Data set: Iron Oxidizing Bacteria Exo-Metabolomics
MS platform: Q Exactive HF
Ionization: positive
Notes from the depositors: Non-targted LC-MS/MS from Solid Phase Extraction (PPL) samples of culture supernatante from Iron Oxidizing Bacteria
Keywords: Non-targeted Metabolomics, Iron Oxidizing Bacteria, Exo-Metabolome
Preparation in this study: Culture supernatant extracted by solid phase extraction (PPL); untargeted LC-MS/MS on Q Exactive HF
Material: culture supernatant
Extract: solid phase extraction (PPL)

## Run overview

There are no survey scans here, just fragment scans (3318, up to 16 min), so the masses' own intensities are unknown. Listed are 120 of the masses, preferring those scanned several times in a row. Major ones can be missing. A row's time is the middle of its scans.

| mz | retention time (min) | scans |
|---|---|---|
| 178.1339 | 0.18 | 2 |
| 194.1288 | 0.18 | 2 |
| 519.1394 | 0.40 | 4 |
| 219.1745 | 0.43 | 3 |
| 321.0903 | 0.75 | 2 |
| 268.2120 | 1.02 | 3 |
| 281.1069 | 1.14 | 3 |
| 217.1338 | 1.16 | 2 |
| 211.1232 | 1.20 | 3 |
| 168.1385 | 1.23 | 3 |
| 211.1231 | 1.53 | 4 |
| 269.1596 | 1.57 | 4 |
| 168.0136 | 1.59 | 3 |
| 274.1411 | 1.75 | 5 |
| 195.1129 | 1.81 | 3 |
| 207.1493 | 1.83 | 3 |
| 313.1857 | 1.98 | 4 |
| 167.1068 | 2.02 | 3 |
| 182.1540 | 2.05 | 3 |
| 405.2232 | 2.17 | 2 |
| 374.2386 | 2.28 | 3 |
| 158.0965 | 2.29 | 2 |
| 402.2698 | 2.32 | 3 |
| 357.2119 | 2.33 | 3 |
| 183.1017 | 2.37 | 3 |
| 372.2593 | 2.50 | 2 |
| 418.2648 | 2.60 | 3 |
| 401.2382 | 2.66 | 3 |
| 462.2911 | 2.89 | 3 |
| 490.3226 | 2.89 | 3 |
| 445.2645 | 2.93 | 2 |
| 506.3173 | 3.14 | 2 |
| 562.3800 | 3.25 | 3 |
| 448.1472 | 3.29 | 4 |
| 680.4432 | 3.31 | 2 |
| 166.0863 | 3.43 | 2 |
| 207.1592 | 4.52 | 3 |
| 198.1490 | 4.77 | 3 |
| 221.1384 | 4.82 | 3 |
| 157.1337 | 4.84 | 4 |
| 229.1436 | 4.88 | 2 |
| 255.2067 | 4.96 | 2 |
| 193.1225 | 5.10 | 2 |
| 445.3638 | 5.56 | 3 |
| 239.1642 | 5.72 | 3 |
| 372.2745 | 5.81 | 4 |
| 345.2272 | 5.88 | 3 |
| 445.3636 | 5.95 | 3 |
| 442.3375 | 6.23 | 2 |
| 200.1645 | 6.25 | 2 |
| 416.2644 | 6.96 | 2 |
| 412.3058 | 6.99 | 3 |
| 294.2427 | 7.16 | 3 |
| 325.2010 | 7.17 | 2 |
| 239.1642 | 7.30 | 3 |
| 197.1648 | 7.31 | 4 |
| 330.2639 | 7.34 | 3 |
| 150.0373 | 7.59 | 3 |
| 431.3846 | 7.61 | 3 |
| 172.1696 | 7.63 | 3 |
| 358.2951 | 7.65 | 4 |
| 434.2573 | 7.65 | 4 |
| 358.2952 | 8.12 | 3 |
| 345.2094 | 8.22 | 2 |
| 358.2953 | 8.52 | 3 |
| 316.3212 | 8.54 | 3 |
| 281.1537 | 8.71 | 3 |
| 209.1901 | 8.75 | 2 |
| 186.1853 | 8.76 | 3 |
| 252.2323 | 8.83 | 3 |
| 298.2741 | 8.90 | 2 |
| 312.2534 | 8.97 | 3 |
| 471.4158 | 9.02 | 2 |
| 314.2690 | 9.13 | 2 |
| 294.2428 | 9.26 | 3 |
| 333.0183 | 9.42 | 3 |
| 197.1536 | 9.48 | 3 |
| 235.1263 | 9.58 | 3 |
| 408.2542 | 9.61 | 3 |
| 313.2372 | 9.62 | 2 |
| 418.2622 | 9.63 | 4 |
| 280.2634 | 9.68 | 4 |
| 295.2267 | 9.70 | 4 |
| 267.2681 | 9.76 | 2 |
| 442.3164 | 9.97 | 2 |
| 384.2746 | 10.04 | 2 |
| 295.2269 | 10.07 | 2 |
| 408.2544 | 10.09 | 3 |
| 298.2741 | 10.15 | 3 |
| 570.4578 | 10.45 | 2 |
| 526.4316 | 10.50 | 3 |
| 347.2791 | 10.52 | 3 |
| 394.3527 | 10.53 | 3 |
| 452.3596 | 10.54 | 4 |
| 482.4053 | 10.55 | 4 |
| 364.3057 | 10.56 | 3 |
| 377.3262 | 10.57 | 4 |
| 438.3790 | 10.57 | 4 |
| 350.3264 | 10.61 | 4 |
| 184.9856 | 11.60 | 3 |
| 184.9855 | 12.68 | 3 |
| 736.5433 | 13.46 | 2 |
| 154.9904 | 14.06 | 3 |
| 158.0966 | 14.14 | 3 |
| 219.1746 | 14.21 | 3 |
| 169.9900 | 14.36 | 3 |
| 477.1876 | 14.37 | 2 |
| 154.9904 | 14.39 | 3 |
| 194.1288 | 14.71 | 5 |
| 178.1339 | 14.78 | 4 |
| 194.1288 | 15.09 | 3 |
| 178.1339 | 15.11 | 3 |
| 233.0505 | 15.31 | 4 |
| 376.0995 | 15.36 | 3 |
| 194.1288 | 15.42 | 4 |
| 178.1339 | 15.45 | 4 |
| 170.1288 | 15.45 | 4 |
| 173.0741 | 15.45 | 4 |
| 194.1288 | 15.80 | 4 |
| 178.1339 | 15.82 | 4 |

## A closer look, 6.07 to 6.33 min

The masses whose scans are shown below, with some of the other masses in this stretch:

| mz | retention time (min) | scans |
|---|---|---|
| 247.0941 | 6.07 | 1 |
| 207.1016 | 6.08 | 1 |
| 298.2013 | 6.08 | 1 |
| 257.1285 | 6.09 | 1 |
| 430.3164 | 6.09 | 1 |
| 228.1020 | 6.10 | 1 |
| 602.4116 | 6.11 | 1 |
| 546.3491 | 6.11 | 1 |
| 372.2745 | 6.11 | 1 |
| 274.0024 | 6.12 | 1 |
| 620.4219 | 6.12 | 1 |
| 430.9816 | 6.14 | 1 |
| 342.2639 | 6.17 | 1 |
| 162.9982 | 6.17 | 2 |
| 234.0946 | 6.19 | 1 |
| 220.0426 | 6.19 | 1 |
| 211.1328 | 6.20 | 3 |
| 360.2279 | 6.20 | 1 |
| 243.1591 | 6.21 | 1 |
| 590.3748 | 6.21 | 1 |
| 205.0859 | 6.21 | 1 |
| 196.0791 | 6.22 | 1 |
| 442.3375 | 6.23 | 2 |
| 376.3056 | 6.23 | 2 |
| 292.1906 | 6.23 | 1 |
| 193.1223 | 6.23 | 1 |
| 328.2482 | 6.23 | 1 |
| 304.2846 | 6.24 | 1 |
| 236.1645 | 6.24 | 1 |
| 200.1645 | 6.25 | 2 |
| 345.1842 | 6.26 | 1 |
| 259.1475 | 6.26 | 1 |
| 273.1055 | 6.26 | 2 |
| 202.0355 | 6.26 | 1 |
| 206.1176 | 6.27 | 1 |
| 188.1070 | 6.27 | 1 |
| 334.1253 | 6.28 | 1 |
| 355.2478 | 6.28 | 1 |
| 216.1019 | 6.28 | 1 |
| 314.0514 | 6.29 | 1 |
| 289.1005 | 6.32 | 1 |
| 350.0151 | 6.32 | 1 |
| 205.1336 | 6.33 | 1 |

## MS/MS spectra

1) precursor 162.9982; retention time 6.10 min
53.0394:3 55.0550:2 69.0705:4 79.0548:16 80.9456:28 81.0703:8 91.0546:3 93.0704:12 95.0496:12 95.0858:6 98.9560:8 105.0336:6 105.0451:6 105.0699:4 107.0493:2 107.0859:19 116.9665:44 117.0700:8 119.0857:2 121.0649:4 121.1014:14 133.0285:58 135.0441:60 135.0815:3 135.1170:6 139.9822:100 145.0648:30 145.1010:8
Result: Reads as inorganic or metal-containing ion. A better scan would help confirm this. Estimated probability 0.78.

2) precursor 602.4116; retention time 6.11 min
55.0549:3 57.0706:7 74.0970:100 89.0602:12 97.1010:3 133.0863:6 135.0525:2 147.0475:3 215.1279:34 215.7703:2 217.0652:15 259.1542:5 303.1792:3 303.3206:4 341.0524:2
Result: Ion formula C28H60NO12+; adduct and structure open. Another ion of the same compound would help confirm this. Estimated probability 0.92.
Annotated peaks:
259.1542 C13H23O5+
217.0652 C16H9O+
215.1279 C11H19O4+
133.0863 C6H13O3+
89.0602 C4H9O2+
74.0970 C4H12N+
57.0706 C4H9+

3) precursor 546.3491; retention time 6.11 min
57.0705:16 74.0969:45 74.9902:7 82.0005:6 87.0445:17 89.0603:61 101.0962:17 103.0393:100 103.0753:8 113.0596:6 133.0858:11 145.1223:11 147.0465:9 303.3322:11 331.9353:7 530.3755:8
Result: Ion formula C24H52NO12+; adduct and structure open. Estimated probability 1.00.
Annotated peaks:
145.1223 C8H17O2+
133.0858 C6H13O3+
113.0596 C6H9O2+
103.0753 C5H11O2+
103.0393 C4H7O3+
101.0962 C6H13O+
89.0603 C4H9O2+
87.0445 C4H7O2+
57.0705 C4H9+

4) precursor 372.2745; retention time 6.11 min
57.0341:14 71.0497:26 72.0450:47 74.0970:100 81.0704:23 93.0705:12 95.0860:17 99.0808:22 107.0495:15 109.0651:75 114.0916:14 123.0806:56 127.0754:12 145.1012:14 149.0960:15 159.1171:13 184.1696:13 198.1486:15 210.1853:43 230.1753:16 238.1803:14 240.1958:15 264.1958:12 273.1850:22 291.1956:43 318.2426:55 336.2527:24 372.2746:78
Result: Ion C20H38NO5+, likely [M+H]+ of C20H37NO5; structure open. Estimated probability 0.90.
Annotated peaks:
372.2746 C20H38NO5+ (precursor)
291.1956 C18H27O3+
273.1850 C18H25O2+
240.1958 C14H26NO2+
238.1803 C14H24NO2+
230.1753 C12H24NO3+
210.1853 C13H24NO+
198.1486 C11H20NO2+
184.1696 C11H22NO+
159.1171 C12H15+
149.0960 C10H13O+
145.1012 C11H13+
127.0754 C7H11O2+
123.0806 C8H11O+
114.0916 C6H12NO+
109.0651 C7H9O+
107.0495 C7H7O+
99.0808 C6H11O+
95.0860 C7H11+
93.0705 C7H9+
81.0704 C6H9+
74.0970 C4H12N+
72.0450 C3H6NO+
71.0497 C4H7O+
57.0341 C3H5O+

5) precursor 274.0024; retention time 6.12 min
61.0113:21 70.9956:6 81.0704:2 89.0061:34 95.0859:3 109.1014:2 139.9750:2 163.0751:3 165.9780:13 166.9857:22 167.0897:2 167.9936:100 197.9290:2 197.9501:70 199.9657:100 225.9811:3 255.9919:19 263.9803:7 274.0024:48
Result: [M+H]+ of C10H11NO2S3; a weak lead is 3-(1,3-benzothiazol-2-yldisulfanyl)propane-1,2-diol, OCC(O)CSSc1nc2ccccc2s1 or something close to it. Estimated probability 0.50. Likely class: Benzothiazoles.
Annotated peaks:
274.0024 C10H12NO2S3+ (precursor)
255.9919 C10H10NOS3+ loss of H2O
199.9657 C7H6NS3+ loss of C3H6O2
197.9501 C7H4NS3+ loss of C3H8O2
167.9936 C7H6NS2+
166.9857 C7H5NS2+•
165.9780 C7H4NS2+
89.0061 C3H5OS+
70.9956 C3H3S+
61.0113 C2H5S+

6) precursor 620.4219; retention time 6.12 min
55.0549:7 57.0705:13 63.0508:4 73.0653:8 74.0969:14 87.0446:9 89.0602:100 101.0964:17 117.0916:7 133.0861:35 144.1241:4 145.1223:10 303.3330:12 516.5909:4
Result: Tentatively CCCCOCCOCCOCCOCCOCCOCCOCCOCCOCCOCCOCCOCCO (C28H58O13, [M+NH4]+). Estimated probability 0.51. Likely class: Organooxygen compounds.
Annotated peaks:
145.1223 C8H17O2+
133.0861 C6H13O3+
117.0916 C6H13O2+
101.0964 C6H13O+
89.0602 C4H9O2+
87.0446 C4H7O2+
73.0653 C4H9O+
57.0705 C4H9+
55.0549 C4H7+
Candidates for C28H58O13 [M+NH4]+, with the chance of each:
0.51 CCCCOCCOCCOCCOCCOCCOCCOCCOCCOCCOCCOCCOCCO
0.04 CCC(C)OCCOCCOCCOCCOCCOCCOCCOCCOCCOCCOCCOCCO
0.45 other

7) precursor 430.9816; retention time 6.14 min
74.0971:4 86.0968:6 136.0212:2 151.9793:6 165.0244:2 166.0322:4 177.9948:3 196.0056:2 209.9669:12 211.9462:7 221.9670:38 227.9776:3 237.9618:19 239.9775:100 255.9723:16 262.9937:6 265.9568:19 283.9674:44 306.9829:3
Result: Reads as inorganic or metal-containing ion. Estimated probability 0.80.

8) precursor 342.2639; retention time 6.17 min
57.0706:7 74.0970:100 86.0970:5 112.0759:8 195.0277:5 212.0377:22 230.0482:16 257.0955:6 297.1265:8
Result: Formula candidates: C19H36NO4+, score 0.71. Under C19H36NO4+: fragments: 112.0759 C6H10NO+, 86.0970 C5H12N+, 74.0970 C4H12N+, 57.0706 C4H9+.

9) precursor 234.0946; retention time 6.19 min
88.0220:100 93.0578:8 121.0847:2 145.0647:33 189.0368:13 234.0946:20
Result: Ion formula probably C13H16NOS+. Estimated probability 0.69.
Annotated peaks:
234.0946 C13H16NOS+ (precursor)
189.0368 C11H9OS+ loss of C2H7N
145.0647 C10H9O+ loss of C3H7NS
88.0220 C3H6NS+
Candidates for C13H15NOS [M+H]+, with the chance of each:
0.11 CN(C)C(=S)C(=O)c1ccc2c(c1)CCC2 (in silico)
0.89 other

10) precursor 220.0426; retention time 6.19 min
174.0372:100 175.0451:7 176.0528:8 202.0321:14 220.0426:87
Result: Ion C11H10NO2S+, likely [M+H]+ of C11H9NO2S; structure open. Estimated probability 0.99.
Annotated peaks:
220.0426 C11H10NO2S+ (precursor)
202.0321 C11H8NOS+ loss of H2O
176.0528 C10H10NS+ loss of CO2
174.0372 C10H8NS+ loss of CH2O2
Candidates for C11H9NO2S [M+H]+, with the chance of each:
0.13 2-(8-quinolinylthio)acetic acid, O=C(O)CSc1cccc2cccnc12
0.05 4-(1,3-benzothiazol-2-yl)but-3-enoic acid, O=C(O)CC=Cc1nc2ccccc2s1
0.82 other

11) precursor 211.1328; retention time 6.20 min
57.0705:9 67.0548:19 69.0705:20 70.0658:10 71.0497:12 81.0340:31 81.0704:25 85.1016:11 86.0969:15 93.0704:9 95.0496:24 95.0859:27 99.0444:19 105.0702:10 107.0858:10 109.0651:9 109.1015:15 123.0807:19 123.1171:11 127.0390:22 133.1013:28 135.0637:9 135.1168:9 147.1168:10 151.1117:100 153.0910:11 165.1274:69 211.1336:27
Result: Losses from the precursor: CH2O2 to 165.1274, C2H4O2 to 151.1117, CH2O2 + H2O to 147.1168. Fragments with one fitting formula: 151.1117 C10H15O+, 135.1168 C10H15+, 133.1013 C10H13+, 127.0390 C6H7O3+, 123.1171 C9H15+, 123.0807 C8H11O+, 109.1015 C8H13+, 109.0651 C7H9O+, 107.0858 C8H11+, 105.0702 C8H9+, 99.0444 C5H7O2+, 95.0859 C7H11+, 95.0496 C6H7O+, 93.0704 C7H9+, 86.0969 C5H12N+, 85.1016 C6H13+, 81.0704 C6H9+, 81.0340 C5H5O+, 71.0497 C4H7O+, 69.0705 C5H9+, 67.0548 C5H7+, 57.0705 C4H9+.

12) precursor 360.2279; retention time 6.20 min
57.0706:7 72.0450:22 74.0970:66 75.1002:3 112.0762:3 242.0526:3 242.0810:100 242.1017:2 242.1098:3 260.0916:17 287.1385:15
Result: Fragments with one fitting formula: 74.0970 C4H12N+, 72.0450 C3H6NO+.

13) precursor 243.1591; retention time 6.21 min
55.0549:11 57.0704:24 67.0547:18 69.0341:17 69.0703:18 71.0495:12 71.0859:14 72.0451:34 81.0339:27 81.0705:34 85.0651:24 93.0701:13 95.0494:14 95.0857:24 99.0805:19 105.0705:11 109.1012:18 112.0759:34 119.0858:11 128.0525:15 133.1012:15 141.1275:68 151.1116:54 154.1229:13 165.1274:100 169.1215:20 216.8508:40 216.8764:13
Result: Ion C13H23O4+, likely [M+H]+ of C13H22O4; structure open. Estimated probability 0.87.
Annotated peaks:
165.1274 C11H17O+ loss of C2H6O3
151.1116 C10H15O+ loss of C3H8O3
141.1275 C9H17O+
133.1012 C10H13+
119.0858 C9H11+
109.1012 C8H13+
105.0705 C8H9+
99.0805 C6H11O+
95.0857 C7H11+
95.0494 C6H7O+
93.0701 C7H9+
85.0651 C5H9O+
81.0705 C6H9+
81.0339 C5H5O+
71.0859 C5H11+
71.0495 C4H7O+
69.0703 C5H9+
69.0341 C4H5O+
67.0547 C5H7+
57.0704 C4H9+
55.0549 C4H7+

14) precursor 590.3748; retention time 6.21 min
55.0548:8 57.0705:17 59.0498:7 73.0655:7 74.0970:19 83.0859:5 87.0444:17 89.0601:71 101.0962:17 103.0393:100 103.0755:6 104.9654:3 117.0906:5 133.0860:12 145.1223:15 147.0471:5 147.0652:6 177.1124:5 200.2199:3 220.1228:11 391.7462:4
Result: Tentatively CCCCOCCOCCOCCOCCOCCOCCOCCOCCOCCOCCOCC(=O)O (C26H52O13, [M+NH4]+). Estimated probability 0.67. Likely class: Carboxylic acids and derivatives.
Annotated peaks:
177.1124 C8H17O4+
147.0652 C6H11O4+
145.1223 C8H17O2+
133.0860 C6H13O3+
117.0906 C6H13O2+
103.0755 C5H11O2+
103.0393 C4H7O3+
101.0962 C6H13O+
89.0601 C4H9O2+
87.0444 C4H7O2+
83.0859 C6H11+
73.0655 C4H9O+
59.0498 C3H7O+
57.0705 C4H9+
55.0548 C4H7+
Candidates for C26H52O13 [M+NH4]+, with the chance of each:
0.67 CCCCOCCOCCOCCOCCOCCOCCOCCOCCOCCOCCOCC(=O)O
0.33 other

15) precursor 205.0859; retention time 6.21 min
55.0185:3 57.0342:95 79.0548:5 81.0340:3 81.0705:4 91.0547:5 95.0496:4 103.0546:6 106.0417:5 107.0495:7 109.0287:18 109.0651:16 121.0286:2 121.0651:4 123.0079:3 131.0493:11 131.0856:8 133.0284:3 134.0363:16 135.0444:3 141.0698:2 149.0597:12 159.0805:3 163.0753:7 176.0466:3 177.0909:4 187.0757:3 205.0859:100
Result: Ion formula C12H13O3+; adduct and structure open. Estimated probability 1.00.
Annotated peaks:
205.0859 C12H13O3+ (precursor)
163.0753 C10H11O2+ loss of C2H2O
149.0597 C9H9O2+ loss of C3H4O
134.0363 C8H6O2+•
131.0856 C10H11+ loss of C2H2O3
131.0493 C9H7O+ loss of C3H6O2
121.0651 C8H9O+ loss of C4H4O2
109.0651 C7H9O+ loss of C5H4O2
109.0287 C6H5O2+ loss of C6H8O
107.0495 C7H7O+ loss of C5H6O2
103.0546 C8H7+
91.0547 C7H7+
79.0548 C6H7+
57.0342 C3H5O+

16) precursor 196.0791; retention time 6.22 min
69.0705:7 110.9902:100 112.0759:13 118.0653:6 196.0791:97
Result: Tentatively piperidin-1-yl(thiophen-2-yl)methanone, O=C(c1cccs1)N1CCCCC1 (C10H13NOS, [M+H]+). Estimated probability 0.63. Likely class: Piperidines.
Annotated peaks:
196.0791 C10H14NOS+ (precursor)
118.0653 C8H8N+ loss of C2H6OS
112.0759 C6H10NO+ loss of C4H4S
110.9902 C5H3OS+ loss of C5H11N
69.0705 C5H9+
Candidates for C10H13NOS [M+H]+, with the chance of each:
0.63 piperidin-1-yl(thiophen-2-yl)methanone, O=C(c1cccs1)N1CCCCC1
0.37 other

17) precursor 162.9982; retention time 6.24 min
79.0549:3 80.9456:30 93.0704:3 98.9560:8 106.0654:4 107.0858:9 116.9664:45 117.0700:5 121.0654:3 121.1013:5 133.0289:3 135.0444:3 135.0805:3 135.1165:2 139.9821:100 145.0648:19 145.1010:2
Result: Reads as inorganic or metal-containing ion. Estimated probability 0.80.

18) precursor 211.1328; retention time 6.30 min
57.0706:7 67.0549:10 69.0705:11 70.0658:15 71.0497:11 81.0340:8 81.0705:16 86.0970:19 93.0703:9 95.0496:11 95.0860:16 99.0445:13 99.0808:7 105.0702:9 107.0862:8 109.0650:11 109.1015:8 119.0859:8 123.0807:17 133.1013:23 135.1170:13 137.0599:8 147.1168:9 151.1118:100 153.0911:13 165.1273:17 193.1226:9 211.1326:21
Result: Losses from the precursor: CH2O2 to 165.1273, C2H4O2 to 151.1118. Fragments with one fitting formula: 151.1118 C10H15O+, 147.1168 C11H15+, 135.1170 C10H15+, 133.1013 C10H13+, 123.0807 C8H11O+, 119.0859 C9H11+, 109.1015 C8H13+, 109.0650 C7H9O+, 107.0862 C8H11+, 105.0702 C8H9+, 99.0808 C6H11O+, 99.0445 C5H7O2+, 95.0860 C7H11+, 95.0496 C6H7O+, 93.0703 C7H9+, 86.0970 C5H12N+, 81.0705 C6H9+, 81.0340 C5H5O+, 71.0497 C4H7O+, 69.0705 C5H9+, 67.0549 C5H7+. Often a marker: 86.0970 (leucine or isoleucine immonium); isomers are possible.

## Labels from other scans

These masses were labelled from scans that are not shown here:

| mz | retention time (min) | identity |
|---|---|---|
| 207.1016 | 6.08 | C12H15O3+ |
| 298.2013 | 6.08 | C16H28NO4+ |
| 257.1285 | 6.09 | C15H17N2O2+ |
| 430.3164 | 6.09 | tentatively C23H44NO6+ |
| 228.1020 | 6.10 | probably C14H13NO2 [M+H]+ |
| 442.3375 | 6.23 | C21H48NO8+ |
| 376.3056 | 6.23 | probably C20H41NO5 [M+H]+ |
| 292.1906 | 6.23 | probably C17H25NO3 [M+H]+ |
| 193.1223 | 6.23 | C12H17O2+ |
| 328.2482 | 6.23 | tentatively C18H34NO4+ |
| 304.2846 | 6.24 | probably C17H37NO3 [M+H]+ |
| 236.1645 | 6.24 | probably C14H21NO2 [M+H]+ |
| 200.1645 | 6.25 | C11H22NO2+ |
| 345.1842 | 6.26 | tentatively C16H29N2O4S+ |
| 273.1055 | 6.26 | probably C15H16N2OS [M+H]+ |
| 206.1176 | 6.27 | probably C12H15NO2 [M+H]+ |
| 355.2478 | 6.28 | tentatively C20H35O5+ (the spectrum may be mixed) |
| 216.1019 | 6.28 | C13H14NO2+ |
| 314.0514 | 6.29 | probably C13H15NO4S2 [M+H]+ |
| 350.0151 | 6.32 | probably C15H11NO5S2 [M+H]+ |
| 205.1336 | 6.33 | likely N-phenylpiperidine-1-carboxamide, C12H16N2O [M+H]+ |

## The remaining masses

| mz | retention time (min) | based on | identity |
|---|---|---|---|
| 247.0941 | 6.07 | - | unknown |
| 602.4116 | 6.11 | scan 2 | probably C28H60NO12+ |
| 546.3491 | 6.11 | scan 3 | C24H52NO12+ |
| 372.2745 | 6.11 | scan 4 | probably C20H37NO5 [M+H]+ |
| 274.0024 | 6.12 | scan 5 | tentatively 3-(1,3-benzothiazol-2-yldisulfanyl)propane-1,2-diol or an isomer, C10H11NO2S3 [M+H]+ |
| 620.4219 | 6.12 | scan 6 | tentatively CCCCOCCOCCOCCOCCOCCOCCOCCOCCOCCOCCOCCOCCO, C28H58O13 [M+NH4]+, usually a lab contaminant |
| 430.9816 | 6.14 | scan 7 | probably an inorganic or metal-containing ion |
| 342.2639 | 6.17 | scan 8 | unknown |
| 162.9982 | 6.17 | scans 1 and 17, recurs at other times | probably an inorganic or metal-containing ion (perhaps background, or a peak's tail) |
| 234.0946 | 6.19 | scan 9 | tentatively C13H16NOS+ |
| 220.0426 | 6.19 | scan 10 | probably C11H9NO2S [M+H]+ |
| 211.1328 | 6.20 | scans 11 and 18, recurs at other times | unknown (perhaps background, or a peak's tail) |
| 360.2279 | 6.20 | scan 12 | unknown |
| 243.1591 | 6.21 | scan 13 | probably C13H22O4 [M+H]+ |
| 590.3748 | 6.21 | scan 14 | tentatively CCCCOCCOCCOCCOCCOCCOCCOCCOCCOCCOCCOCC(=O)O, C26H52O13 [M+NH4]+, usually a lab contaminant |
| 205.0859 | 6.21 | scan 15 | C12H13O3+ |
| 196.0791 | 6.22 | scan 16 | tentatively piperidin-1-yl(thiophen-2-yl)methanone, C10H13NOS [M+H]+ |
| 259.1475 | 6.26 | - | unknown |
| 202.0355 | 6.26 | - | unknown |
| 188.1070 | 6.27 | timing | probably [M+H-H2O]+ of the molecule that gives 206.1176 (C12H15NO2) |
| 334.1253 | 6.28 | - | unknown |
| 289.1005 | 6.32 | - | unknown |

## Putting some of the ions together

- At 6.27 min, 2 masses probably come from one molecule, C12H15NO2: 206.1176 [M+H]+ and 188.1070 [M+H-H2O]+.